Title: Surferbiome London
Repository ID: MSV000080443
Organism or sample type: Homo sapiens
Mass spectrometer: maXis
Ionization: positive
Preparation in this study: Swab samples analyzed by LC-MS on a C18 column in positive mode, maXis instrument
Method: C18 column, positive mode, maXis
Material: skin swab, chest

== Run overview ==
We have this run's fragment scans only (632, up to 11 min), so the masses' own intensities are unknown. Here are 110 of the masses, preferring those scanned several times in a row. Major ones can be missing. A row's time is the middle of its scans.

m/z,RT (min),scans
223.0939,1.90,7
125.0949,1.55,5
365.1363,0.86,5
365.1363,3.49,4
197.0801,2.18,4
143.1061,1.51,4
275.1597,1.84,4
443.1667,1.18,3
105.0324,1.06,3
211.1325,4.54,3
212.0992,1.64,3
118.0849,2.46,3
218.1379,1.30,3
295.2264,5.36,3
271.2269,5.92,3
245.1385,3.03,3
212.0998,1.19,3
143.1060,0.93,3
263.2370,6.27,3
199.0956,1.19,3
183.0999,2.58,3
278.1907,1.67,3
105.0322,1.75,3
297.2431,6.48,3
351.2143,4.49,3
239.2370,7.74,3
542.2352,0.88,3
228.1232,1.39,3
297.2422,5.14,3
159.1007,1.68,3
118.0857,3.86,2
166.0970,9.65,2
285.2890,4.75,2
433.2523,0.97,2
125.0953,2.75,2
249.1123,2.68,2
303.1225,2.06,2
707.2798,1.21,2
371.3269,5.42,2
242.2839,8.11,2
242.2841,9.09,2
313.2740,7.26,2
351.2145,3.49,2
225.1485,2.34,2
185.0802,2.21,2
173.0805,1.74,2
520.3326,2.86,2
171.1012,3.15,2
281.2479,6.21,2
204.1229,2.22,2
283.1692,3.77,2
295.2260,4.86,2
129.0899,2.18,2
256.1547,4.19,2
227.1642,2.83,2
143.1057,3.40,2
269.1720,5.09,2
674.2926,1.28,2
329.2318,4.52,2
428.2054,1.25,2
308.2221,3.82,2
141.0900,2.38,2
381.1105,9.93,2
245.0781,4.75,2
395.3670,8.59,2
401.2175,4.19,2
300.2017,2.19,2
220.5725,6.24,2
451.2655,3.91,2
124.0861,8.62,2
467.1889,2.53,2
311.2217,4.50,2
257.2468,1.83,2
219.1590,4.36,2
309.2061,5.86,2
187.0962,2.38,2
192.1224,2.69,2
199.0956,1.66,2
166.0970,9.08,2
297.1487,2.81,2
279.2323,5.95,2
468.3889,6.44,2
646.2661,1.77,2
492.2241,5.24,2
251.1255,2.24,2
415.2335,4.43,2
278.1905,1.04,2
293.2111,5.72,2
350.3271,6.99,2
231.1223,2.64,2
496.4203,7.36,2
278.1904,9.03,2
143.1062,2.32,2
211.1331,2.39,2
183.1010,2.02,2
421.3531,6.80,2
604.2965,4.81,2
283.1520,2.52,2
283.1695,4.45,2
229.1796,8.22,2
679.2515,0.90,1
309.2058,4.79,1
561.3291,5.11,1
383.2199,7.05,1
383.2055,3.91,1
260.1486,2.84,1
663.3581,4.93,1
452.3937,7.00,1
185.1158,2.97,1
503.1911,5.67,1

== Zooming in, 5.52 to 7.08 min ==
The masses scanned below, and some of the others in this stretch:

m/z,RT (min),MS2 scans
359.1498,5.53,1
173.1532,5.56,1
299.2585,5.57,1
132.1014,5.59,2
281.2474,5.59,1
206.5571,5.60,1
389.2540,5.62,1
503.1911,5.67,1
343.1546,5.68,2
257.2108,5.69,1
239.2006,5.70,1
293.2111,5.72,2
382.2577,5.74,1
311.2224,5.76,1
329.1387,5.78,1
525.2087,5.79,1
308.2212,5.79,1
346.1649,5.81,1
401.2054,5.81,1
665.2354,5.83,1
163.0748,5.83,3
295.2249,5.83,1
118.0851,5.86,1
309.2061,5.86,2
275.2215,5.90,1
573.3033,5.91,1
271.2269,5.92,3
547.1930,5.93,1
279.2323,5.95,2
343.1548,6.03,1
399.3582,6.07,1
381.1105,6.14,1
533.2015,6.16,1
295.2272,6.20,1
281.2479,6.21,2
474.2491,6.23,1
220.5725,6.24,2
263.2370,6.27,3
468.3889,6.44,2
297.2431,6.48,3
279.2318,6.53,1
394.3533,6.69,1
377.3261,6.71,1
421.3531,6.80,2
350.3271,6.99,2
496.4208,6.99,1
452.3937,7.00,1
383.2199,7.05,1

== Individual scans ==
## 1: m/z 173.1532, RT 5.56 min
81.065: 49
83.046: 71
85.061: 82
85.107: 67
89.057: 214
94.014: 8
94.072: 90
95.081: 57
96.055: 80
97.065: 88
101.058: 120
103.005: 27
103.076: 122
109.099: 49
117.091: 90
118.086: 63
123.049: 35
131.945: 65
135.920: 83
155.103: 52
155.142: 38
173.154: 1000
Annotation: C10H21O2+; most likely C10H20O2 as [M+H]+. No structure assigned.

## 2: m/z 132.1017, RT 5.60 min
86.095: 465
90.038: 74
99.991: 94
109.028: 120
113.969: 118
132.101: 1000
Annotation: Ion formula probably C6H14NO2+.

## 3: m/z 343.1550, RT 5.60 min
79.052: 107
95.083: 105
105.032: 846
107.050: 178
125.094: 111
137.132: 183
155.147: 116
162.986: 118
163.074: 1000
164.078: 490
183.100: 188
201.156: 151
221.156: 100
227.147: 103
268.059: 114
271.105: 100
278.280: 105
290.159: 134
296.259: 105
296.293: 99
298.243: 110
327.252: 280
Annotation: Likely Di(propylene glycol) dibenzoate, CC(COCC(C)OC(=O)c1ccccc1)OC(=O)c1ccccc1 or a close isomer (C20H22O5, [M+H]+). Much of the strong signal is not assigned to this ion.

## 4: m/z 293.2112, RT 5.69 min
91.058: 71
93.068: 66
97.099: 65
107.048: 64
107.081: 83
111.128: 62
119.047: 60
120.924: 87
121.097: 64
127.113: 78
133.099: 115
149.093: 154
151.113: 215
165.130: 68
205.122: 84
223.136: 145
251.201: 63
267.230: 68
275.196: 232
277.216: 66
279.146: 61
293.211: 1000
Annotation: Ion formula probably C18H29O3+.

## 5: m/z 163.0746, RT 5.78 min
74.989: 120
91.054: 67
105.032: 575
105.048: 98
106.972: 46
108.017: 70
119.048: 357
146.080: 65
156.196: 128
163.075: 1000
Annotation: Ion formula probably C10H11O2+. This scan alone may not settle the call. (p = 0.83).
Fragment ions: 163.075 = C10H11O2+ precursor | 119.048 = C8H7O+ loss of C2H4O | 105.032 = C7H5O+ loss of C3H6O | 91.054 = C7H7+ loss of C3H4O2
Structure candidates for C10H10O2 [M+H]+, most likely first: Allyl benzoate, C=CCOC(=O)c1ccccc1: 0.14 | none of these: 0.86

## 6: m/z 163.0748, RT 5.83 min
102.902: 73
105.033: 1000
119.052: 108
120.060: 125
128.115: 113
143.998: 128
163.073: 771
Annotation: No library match. Ranked ion formulas (unconfirmed): C10H11O2+ 0.26.

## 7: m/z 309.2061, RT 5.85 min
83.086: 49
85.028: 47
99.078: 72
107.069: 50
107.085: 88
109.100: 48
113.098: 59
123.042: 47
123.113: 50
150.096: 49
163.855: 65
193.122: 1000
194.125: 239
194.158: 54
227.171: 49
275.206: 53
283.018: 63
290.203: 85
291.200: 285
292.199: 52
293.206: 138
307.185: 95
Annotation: C18H29O4+; most likely C18H28O4 as [M+H]+. No structure assigned. (p = 0.73).
Fragment ions: 193.122 = C12H17O2+ loss of C6H12O2 | 109.100 = C8H13+ | 107.085 = C8H11+ | 107.069 = C4H11O3+ | 85.028 = C4H5O2+ | 83.086 = C6H11+

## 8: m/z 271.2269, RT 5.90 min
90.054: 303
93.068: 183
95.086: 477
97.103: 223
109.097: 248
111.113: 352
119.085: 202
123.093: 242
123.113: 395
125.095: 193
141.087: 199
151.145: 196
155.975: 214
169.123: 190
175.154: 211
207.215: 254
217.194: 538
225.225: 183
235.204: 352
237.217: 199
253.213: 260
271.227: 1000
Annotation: Composition C16H31O3+; not identified further. Much of the strong signal is not assigned to this ion.

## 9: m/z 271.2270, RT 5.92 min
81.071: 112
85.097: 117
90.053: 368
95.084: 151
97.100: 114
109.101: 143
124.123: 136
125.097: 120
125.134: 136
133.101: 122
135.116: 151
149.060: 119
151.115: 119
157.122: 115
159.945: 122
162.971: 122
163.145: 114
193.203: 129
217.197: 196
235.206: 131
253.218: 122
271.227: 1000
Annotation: Composition C16H31O3+; not identified further.

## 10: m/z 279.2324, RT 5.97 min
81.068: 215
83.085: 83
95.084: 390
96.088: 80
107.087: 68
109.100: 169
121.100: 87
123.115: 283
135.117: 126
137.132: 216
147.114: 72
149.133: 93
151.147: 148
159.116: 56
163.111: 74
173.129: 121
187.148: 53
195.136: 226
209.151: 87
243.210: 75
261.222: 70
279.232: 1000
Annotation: Composition C18H31O2+; not identified further. This scan alone may not settle the call.

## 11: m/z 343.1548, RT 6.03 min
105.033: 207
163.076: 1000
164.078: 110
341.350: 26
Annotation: Likely Di(propylene glycol) dibenzoate, CC(COCC(C)OC(=O)c1ccccc1)OC(=O)c1ccccc1 or a close isomer (C20H22O5, [M+H]+). (p = 0.84).
Fragment ions: 163.076 = C10H11O2+ loss of C10H12O3 | 105.033 = C7H5O+
Structure candidates for C20H22O5 [M+H]+, most likely first: Di(propylene glycol) dibenzoate, CC(COCC(C)OC(=O)c1ccccc1)OC(=O)c1ccccc1: 0.43 | 2-(2-benzoyloxypropoxy)propyl benzoate, CC(COC(=O)c1ccccc1)OCC(C)OC(=O)c1ccccc1: 0.11 | 3-(3-benzoyloxypropoxy)propyl benzoate, O=C(OCCCOCCCOC(=O)c1ccccc1)c1ccccc1: 0.10 | 2-(1-benzoyloxypropan-2-yloxy)propyl benzoate, CC(COC(=O)c1ccccc1)OC(C)COC(=O)c1ccccc1: 0.09 | none of these: 0.27

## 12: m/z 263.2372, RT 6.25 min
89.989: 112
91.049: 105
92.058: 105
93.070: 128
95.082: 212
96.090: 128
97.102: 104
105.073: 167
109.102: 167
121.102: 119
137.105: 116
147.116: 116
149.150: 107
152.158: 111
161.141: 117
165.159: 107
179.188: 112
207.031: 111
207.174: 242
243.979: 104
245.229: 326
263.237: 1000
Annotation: Composition C18H31O+; not identified further.

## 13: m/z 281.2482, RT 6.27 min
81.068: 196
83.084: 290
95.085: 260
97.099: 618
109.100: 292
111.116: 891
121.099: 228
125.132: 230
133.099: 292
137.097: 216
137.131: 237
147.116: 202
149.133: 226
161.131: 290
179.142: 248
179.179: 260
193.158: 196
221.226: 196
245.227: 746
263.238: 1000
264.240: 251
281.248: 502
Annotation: Composition C18H33O2+; not identified further. This scan alone may not settle the call.

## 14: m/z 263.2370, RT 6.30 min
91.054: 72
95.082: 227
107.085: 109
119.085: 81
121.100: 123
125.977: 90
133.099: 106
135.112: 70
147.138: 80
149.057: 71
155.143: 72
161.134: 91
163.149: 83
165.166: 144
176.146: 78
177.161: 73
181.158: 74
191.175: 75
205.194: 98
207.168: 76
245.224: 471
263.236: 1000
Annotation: Composition C18H31O+; not identified further.

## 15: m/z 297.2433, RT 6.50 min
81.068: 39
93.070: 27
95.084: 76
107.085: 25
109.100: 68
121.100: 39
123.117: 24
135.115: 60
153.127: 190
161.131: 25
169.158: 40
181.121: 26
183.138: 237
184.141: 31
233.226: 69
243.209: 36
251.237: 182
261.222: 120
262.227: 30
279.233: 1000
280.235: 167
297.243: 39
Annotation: C18H33O3+; most likely C18H32O3 as [M+H]+. No structure assigned.

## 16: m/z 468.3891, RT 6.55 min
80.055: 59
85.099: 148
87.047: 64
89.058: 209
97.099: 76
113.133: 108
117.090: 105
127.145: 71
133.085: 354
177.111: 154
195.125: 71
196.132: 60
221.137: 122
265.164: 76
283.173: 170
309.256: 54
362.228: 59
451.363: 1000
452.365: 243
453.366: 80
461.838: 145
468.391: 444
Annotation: Tentatively Hexaethylene glycol monododecyl ether, CCCCCCCCCCCCOCCOCCOCCOCCOCCOCCO or a related isomer (C24H50O7, [M+NH4]+). (p = 0.65). Class: Organooxygen compounds.
Fragment ions: 468.391 = C24H54NO7+ precursor | 451.363 = C24H51O7+ loss of NH3 | 283.173 = C12H27O7+ loss of C12H27N | 196.132 = C11H18NO2+ | 117.090 = C6H13O2+ | 113.133 = C8H17+

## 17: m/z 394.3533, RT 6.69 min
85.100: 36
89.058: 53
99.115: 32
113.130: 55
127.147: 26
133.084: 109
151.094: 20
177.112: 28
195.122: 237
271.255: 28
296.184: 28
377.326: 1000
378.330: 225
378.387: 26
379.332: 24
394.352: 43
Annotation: Ion formula probably C21H48NO5+. Another ion of the same compound would help confirm this. (p = 0.69).
Fragment ions: 394.352 = C21H48NO5+ precursor | 377.326 = C21H45O5+ loss of NH3 | 195.122 = C8H19O5+ loss of C13H29N

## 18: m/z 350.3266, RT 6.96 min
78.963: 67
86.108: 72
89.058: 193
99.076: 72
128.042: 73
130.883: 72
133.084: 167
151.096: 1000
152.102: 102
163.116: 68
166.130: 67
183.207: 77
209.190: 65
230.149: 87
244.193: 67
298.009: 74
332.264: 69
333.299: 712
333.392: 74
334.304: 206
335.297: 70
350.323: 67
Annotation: C19H44NO4+; most likely C19H40O4 as [M+NH4]+. No structure assigned. (p = 0.74).
Fragment ions: 350.323 = C19H44NO4+ precursor | 333.299 = C19H41O4+ loss of NH3 | 151.096 = C6H15O4+ loss of C13H29N
Structure candidates for C19H40O4 [M+NH4]+, most likely first: 2-[2-(2-tridecoxyethoxy)ethoxy]ethanol, CCCCCCCCCCCCCOCCOCCOCCO: 0.46 | 2-[2-(2-tridecan-2-yloxyethoxy)ethoxy]ethanol, CCCCCCCCCCCC(C)OCCOCCOCCO: 0.06 | 2-[2-[2-(11-methyldodecoxy)ethoxy]ethoxy]ethanol, CC(C)CCCCCCCCCCOCCOCCOCCO: 0.04 | none of these: 0.44

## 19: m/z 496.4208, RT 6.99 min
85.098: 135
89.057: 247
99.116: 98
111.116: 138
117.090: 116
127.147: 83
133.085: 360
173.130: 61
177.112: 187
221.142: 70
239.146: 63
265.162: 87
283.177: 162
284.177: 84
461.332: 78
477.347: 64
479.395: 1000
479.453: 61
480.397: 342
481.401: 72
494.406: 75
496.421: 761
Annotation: C26H58NO7+; most likely C26H54O7 as [M+NH4]+. No structure assigned. (p = 0.88). Class: Organooxygen compounds.
Fragment ions: 496.421 = C26H58NO7+ precursor | 479.395 = C26H55O7+ loss of NH3 | 265.162 = C12H25O6+ | 127.147 = C9H19+ | 117.090 = C6H13O2+ | 111.116 = C8H15+ | 99.116 = C7H15+
Structure candidates for C26H54O7 [M+NH4]+, most likely first: 3,6,9,12,15,18-Hexaoxadotriacontan-1-ol, CCCCCCCCCCCCCCOCCOCCOCCOCCOCCOCCO: 0.59 | none of these: 0.41

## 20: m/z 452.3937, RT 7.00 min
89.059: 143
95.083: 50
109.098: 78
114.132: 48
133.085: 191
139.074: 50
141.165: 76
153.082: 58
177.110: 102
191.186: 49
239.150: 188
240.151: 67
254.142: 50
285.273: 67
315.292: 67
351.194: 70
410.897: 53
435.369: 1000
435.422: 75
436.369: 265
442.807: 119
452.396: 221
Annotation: Ion formula probably C24H54NO6+. This scan alone may not settle the call.

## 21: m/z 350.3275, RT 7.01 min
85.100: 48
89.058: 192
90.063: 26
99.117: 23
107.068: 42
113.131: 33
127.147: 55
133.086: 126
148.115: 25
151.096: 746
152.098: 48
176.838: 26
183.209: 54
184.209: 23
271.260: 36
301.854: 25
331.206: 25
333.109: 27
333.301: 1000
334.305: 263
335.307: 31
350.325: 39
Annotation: Ion formula probably C19H44NO4+. This scan alone may not settle the call.

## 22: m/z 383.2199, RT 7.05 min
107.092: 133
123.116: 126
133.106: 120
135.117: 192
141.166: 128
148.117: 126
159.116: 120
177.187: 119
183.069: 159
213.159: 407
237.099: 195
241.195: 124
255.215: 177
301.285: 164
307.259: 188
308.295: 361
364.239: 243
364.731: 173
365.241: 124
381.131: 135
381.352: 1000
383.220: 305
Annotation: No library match. No confident formula. Fragments with one fitting formula: 159.116 C12H15+, 123.116 C9H15+.

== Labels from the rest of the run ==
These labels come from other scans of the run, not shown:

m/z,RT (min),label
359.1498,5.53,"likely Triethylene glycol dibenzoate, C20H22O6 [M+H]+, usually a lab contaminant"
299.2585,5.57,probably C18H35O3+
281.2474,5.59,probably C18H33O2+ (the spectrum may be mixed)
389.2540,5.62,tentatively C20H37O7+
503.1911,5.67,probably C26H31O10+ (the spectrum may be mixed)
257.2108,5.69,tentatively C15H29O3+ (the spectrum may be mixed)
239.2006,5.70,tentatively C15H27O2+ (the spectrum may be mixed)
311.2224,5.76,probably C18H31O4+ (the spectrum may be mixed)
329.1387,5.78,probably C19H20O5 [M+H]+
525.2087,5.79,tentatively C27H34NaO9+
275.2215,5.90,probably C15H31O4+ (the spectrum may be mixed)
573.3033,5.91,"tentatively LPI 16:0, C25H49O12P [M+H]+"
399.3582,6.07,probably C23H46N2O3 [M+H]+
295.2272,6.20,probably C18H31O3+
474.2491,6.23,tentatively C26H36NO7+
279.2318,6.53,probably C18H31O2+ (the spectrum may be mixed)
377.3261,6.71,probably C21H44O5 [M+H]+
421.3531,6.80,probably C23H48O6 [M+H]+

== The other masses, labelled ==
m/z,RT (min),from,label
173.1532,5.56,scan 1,probably C10H20O2 [M+H]+
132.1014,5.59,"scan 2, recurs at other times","tentatively C6H14NO2+ (perhaps background, or a peak's tail)"
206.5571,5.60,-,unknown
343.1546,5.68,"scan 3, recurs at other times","likely Di(propylene glycol) dibenzoate or an isomer, C20H22O5 [M+H]+ (the spectrum may be mixed), usually a lab contaminant (perhaps background, or a peak's tail)"
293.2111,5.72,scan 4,tentatively C18H29O3+
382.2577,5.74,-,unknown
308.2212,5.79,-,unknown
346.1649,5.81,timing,probably [M+NH4]+ of the molecule that gives 329.1387 (C19H20O5)
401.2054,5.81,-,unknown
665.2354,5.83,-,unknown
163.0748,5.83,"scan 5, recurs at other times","tentatively C10H11O2+ (perhaps background, or a peak's tail)"
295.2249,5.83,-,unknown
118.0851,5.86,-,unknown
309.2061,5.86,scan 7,probably C18H28O4 [M+H]+
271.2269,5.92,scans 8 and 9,probably C16H31O3+ (the spectrum may be mixed)
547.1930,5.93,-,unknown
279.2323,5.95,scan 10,probably C18H31O2+
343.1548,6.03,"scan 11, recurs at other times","likely Di(propylene glycol) dibenzoate or an isomer, C20H22O5 [M+H]+, usually a lab contaminant (perhaps background, or a peak's tail)"
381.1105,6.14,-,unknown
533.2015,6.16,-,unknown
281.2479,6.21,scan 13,probably C18H33O2+
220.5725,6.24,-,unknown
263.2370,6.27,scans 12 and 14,probably C18H31O+
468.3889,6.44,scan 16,"tentatively Hexaethylene glycol monododecyl ether or an isomer, C24H50O7 [M+NH4]+, usually a lab contaminant"
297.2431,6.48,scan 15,probably C18H32O3 [M+H]+
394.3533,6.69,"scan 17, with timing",probably [M+NH4]+ of the molecule that gives 377.3261 (C21H44O5)
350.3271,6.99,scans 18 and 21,probably C19H40O4 [M+NH4]+
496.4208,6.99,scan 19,probably C26H54O7 [M+NH4]+
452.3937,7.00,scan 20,tentatively C24H54NO6+
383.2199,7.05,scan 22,unknown

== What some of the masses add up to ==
- At 5.78 min, 2 masses probably come from one molecule, C19H20O5: 329.1387 [M+H]+ and 346.1649 [M+NH4]+.
- At 6.71 min, 2 masses probably come from one molecule, C21H44O5: 377.3261 [M+H]+ and 394.3533 [M+NH4]+.